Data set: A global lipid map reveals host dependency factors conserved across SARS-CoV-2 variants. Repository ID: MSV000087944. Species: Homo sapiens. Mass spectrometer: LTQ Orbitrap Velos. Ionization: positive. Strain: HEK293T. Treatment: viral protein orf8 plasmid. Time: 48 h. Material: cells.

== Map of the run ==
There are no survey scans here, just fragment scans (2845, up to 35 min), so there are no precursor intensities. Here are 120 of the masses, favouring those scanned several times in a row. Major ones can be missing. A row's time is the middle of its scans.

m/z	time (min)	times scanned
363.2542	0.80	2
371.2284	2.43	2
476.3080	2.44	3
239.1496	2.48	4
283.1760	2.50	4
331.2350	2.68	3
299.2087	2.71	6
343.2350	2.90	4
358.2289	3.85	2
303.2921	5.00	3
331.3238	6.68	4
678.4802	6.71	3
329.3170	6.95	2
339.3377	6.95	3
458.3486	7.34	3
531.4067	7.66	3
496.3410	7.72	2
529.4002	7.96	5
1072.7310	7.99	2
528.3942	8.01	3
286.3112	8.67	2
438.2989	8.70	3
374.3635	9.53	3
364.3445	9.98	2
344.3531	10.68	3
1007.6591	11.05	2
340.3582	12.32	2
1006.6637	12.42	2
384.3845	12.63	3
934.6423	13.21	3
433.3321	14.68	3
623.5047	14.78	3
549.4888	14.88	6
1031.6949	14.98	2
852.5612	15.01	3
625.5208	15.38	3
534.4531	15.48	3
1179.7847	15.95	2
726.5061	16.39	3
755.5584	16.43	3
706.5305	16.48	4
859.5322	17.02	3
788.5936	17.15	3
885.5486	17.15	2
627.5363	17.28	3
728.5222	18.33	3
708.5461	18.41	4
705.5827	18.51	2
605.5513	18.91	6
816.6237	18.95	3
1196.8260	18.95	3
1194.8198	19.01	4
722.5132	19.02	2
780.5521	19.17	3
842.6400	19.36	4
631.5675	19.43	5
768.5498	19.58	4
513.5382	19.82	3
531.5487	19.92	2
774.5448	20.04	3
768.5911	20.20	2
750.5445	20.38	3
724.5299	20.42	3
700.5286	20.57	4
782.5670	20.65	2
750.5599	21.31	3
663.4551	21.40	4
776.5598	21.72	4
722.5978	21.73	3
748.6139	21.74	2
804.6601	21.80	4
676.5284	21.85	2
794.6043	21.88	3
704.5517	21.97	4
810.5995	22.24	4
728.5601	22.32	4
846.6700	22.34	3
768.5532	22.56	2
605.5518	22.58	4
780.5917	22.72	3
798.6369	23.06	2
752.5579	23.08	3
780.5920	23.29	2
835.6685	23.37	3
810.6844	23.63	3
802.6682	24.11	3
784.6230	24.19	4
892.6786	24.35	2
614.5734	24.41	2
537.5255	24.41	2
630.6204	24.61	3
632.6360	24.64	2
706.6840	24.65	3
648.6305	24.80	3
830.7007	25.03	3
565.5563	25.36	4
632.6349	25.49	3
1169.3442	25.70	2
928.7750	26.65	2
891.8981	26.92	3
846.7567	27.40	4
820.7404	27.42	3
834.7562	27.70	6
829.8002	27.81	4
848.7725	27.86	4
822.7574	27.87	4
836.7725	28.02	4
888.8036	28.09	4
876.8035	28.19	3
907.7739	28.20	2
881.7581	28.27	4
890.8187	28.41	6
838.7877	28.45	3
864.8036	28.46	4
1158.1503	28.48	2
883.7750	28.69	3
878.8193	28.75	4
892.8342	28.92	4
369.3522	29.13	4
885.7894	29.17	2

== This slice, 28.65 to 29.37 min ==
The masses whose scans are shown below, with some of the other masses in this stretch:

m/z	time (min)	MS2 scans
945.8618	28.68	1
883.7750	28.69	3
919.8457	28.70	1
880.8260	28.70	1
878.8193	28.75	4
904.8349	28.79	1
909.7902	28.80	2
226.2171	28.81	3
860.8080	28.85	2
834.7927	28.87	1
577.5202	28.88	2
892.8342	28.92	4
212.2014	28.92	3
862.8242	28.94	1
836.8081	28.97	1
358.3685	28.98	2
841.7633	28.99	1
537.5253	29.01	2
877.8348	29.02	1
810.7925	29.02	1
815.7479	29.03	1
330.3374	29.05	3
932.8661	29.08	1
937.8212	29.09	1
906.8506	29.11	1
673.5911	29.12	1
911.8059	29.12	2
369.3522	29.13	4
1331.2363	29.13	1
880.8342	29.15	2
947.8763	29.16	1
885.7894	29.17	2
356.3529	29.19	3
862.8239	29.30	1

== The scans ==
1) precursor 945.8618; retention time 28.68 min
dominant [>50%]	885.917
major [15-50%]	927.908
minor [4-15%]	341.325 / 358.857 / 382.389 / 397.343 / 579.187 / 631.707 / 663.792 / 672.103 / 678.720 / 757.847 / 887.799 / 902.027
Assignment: Tentative composition C59H113N2O6+. Another ion of the same compound would help confirm this.

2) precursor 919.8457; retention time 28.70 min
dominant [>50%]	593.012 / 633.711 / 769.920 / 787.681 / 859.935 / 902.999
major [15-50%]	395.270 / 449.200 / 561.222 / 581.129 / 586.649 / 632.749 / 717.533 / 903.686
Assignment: Tentative composition C57H111N2O6+. Another ion of the same compound would help confirm this.

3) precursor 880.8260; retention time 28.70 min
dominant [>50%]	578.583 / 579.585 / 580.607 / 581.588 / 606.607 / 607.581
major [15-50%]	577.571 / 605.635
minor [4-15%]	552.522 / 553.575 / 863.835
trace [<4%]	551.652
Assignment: Tentative composition C55H108NO6+. The selected precursor is its M+2 isotope peak.

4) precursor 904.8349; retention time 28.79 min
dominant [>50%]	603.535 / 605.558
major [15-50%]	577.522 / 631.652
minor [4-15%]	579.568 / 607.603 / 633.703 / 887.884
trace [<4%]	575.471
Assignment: Ion formula C57H110NO6+; adduct and structure open. This scan alone may not settle the call.

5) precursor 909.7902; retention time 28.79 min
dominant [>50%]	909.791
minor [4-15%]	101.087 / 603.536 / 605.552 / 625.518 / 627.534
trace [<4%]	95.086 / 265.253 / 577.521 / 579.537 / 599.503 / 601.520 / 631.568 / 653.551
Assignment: Likely formula C57H106O6 ([M+Na]+, ion C57H106NaO6+). Likely class: Glycerolipids.
Peaks:
909.791 C57H106NaO6+ precursor
653.551 C41H74NaO4+
631.568 C41H75O4+
627.534 C39H72NaO4+
625.518 C39H70NaO4+
605.552 C39H73O4+
603.536 C39H71O4+
601.520 C39H69O4+
599.503 C37H68NaO4+
579.537 C37H71O4+
577.521 C37H69O4+
265.253 C18H33O+
95.086 C7H11+

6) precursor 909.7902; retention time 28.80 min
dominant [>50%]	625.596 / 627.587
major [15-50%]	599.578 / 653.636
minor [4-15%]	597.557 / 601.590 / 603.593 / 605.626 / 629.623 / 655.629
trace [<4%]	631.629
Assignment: Ion formula C57H106NaO6+; adduct and structure open. This scan alone may not settle the call.

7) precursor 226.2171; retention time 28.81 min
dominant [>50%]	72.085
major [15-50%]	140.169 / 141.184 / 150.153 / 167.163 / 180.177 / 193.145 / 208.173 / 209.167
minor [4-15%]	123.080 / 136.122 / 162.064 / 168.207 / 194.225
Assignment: Tentative composition C14H28NO+. This scan alone may not settle the call. Some main peaks are unassigned, so the spectrum may be mixed.

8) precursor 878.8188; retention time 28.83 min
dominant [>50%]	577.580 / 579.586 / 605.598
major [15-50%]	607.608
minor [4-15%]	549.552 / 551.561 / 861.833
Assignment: Tentative composition C55H108NO6+. This scan alone may not settle the call.

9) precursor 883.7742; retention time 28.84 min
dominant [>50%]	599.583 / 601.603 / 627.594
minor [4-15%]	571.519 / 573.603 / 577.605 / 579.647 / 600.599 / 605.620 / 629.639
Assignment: Ion formula C55H104NaO6+; adduct and structure open. This scan alone may not settle the call.

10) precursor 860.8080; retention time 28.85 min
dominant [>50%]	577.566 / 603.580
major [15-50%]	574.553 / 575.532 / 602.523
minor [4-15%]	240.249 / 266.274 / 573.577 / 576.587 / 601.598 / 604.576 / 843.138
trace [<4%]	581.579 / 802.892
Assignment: Tentative composition C55H106NO5+. This scan alone may not settle the call.

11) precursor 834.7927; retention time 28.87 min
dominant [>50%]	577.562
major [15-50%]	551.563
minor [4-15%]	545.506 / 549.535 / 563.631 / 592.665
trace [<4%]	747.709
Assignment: Tentative composition C53H104NO5+. This scan alone may not settle the call.

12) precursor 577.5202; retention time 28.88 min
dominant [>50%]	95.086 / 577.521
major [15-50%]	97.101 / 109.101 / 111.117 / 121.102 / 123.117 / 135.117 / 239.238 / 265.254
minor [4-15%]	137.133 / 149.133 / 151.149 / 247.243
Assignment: Ion formula C37H69O4+; adduct and structure open. Likely class: Glycerolipids.
Peaks:
577.521 C37H69O4+ precursor
265.254 C18H33O+
247.243 C18H31+
239.238 C16H31O+
151.149 C11H19+
149.133 C11H17+
137.133 C10H17+
135.117 C10H15+
123.117 C9H15+
121.102 C9H13+
111.117 C8H15+
109.101 C8H13+
97.101 C7H13+
95.086 C7H11+

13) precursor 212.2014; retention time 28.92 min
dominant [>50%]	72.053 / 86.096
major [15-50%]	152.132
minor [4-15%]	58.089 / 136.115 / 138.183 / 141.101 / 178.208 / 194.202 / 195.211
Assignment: Tentative composition C13H26NO+. Some main peaks are unassigned, so the spectrum may be mixed.

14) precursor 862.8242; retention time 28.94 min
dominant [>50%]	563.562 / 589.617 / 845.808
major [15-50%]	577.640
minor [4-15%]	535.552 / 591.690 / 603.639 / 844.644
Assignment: Tentative composition C55H108NO5+. This scan alone may not settle the call.

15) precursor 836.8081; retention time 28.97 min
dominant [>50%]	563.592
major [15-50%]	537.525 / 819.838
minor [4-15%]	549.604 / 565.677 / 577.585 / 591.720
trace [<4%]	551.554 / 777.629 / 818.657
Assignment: Tentative composition C53H106NO5+.

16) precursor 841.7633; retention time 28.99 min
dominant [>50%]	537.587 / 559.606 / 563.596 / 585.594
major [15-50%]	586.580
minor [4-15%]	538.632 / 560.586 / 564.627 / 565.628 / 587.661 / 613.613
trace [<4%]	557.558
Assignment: Ion formula C53H102NaO5+; adduct and structure open. Another ion of the same compound would help confirm this.

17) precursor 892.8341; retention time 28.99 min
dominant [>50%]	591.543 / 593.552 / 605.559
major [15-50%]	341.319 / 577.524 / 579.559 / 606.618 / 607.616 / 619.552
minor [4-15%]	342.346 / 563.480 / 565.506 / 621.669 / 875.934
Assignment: Tentative composition C56H110NO6+. This scan alone may not settle the call.

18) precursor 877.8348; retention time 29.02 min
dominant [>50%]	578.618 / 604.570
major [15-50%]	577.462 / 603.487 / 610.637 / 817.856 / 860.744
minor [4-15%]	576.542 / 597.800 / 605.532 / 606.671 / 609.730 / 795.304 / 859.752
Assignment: Tentative composition C55H109N2O5+. This scan alone may not settle the call.

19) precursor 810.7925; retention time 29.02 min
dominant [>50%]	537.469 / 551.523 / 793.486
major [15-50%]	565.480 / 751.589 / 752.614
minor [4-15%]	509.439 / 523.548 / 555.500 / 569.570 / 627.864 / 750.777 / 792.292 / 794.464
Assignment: Tentative composition C51H104NO5+. Some main peaks are unassigned, so the spectrum may be mixed.

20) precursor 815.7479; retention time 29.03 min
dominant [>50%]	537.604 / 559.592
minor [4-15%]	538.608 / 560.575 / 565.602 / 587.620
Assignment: Tentative composition C51H100NaO5+. Another ion of the same compound would help confirm this.

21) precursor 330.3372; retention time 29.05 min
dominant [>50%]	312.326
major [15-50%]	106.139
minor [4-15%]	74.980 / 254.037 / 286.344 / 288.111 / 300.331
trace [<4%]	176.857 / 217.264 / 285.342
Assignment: Ion formula C20H44NO2+; adduct and structure open.
Peaks:
312.326 C20H42NO+ (H2O lost)

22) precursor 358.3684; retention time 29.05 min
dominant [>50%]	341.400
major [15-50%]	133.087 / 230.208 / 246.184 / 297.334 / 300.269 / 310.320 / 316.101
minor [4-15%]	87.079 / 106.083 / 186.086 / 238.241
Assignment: Tentative composition C22H48NO2+. Some main peaks are unassigned, so the spectrum may be mixed.

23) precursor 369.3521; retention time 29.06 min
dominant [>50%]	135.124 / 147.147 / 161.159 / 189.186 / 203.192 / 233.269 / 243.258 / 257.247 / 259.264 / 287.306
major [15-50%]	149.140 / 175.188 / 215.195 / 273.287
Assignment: Ion formula C27H45+; adduct and structure open. This scan alone may not settle the call. Some main peaks are unassigned, so the spectrum may be mixed.

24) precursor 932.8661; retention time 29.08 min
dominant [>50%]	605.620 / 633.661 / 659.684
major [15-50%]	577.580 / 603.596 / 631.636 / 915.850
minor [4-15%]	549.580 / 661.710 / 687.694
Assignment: Tentative composition C59H114NO6+.

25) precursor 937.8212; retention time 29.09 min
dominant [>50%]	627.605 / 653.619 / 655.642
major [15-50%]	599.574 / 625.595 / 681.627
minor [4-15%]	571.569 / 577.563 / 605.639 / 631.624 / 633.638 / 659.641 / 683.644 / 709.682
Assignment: Likely formula C59H110O6 ([M+Na]+, ion C59H110NaO6+). Likely class: Glycerolipids. This scan alone may not settle the call.
Peaks:
655.642 C45H83O2+
627.605 C41H80NaO2+
625.595 C43H77O2+
599.574 C39H76NaO2+
571.569 C36H75O4+

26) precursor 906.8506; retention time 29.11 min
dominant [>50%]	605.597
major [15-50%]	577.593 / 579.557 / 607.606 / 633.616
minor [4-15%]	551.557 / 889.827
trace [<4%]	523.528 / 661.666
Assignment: Ion formula C57H112NO6+; adduct and structure open. This scan alone may not settle the call.

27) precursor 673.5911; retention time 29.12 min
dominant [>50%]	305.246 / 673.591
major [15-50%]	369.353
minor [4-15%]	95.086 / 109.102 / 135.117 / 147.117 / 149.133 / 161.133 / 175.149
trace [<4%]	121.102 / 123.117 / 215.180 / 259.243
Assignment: Likely formula C45H78O2 ([M+Na]+, ion C45H78NaO2+). Likely class: Steroids and steroid derivatives.
Peaks:
673.591 C45H78NaO2+ precursor
369.353 C27H45+
305.246 C18H34NaO2+
175.149 C13H19+
161.133 C12H17+
149.133 C11H17+
147.117 C11H15+
135.117 C10H15+
109.102 C8H13+
95.086 C7H11+

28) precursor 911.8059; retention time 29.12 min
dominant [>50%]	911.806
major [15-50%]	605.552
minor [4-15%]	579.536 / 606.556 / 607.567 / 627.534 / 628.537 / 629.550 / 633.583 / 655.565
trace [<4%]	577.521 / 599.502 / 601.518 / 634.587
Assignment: Likely formula C57H108O6 ([M+Na]+, ion C57H108NaO6+). Likely class: Glycerolipids.
Peaks:
911.806 C57H108NaO6+ precursor
655.565 C41H76NaO4+
629.550 C39H74NaO4+
627.534 C39H72NaO4+
607.567 C39H75O4+
605.552 C39H73O4+
601.518 C37H70NaO4+
599.502 C37H68NaO4+
579.536 C37H71O4+
577.521 C37H69O4+

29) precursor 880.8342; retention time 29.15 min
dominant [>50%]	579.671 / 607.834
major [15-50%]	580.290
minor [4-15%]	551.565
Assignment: Tentative composition C55H110NO6+. This scan alone may not settle the call. Some main peaks are unassigned, so the spectrum may be mixed.

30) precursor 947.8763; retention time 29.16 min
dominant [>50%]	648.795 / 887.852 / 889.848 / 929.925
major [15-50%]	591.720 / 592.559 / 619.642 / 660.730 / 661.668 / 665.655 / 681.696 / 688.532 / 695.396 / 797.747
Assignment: Tentative composition C59H115N2O6+. Another ion of the same compound would help confirm this.

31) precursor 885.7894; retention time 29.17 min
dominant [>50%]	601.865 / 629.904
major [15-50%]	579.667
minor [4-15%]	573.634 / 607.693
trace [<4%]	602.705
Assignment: Ion formula C55H106NaO6+; adduct and structure open. This scan alone may not settle the call. Some main peaks are unassigned, so the spectrum may be mixed.

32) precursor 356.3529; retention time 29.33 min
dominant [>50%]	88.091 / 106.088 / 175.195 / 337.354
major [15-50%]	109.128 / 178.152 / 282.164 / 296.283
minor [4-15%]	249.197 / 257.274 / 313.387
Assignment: Tentative composition C22H46NO2+. Some main peaks are unassigned, so the spectrum may be mixed.

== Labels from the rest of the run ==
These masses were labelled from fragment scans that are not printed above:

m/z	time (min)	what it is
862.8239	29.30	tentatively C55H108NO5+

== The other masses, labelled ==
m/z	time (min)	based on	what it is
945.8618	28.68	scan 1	tentatively C59H113N2O6+
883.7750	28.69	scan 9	probably C55H104NaO6+
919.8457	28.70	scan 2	tentatively C57H111N2O6+
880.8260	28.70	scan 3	perhaps an isotope peak of C55H108NO6+
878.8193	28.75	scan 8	tentatively C55H108NO6+
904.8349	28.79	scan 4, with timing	probably [M+NH4]+ of the molecule that gives 909.7902 (C57H106O6)
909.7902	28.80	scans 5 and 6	probably C57H106O6 [M+Na]+
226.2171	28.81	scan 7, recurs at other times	tentatively C14H28NO+ (the spectrum may be mixed) (perhaps background, or a peak's tail)
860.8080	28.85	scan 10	tentatively C55H106NO5+
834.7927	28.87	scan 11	tentatively C53H104NO5+
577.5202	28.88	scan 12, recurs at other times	C37H69O4+ (perhaps background, or a peak's tail)
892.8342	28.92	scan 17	tentatively C56H110NO6+
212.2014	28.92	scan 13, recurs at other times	tentatively C13H26NO+ (the spectrum may be mixed) (perhaps background, or a peak's tail)
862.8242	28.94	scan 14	tentatively C55H108NO5+
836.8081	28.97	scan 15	tentatively C53H106NO5+
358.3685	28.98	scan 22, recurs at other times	tentatively C22H48NO2+ (the spectrum may be mixed) (perhaps background, or a peak's tail)
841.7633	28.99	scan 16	probably C53H102NaO5+
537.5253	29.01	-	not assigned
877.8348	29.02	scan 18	tentatively C55H109N2O5+
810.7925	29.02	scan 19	tentatively C51H104NO5+ (the spectrum may be mixed)
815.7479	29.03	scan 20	tentatively C51H100NaO5+
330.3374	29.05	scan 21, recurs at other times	C20H44NO2+ (perhaps background, or a peak's tail)
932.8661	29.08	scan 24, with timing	probably [M+NH4]+ of the molecule that gives 937.8212 (C59H110O6)
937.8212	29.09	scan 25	probably C59H110O6 [M+Na]+
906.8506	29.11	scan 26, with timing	probably [M+NH4]+ of the molecule that gives 911.8059 (C57H108O6)
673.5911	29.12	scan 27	probably C45H78O2 [M+Na]+
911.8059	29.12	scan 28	probably C57H108O6 [M+Na]+
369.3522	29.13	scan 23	probably C27H45+ (the spectrum may be mixed)
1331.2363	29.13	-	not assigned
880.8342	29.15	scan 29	tentatively C55H110NO6+ (the spectrum may be mixed)
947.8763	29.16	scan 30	tentatively C59H115N2O6+
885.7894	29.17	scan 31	probably C55H106NaO6+ (the spectrum may be mixed)
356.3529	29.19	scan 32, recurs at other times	tentatively C22H46NO2+ (the spectrum may be mixed) (perhaps background, or a peak's tail)

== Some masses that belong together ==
- At 28.80 min, 2 masses probably come from one molecule, C57H106O6: 909.7902 [M+Na]+ and 904.8349 [M+NH4]+.
- At 29.09 min, 2 masses probably come from one molecule, C59H110O6: 937.8212 [M+Na]+ and 932.8661 [M+NH4]+.
- At 29.12 min, 2 masses probably come from one molecule, C57H108O6: 911.8059 [M+Na]+ and 906.8506 [M+NH4]+.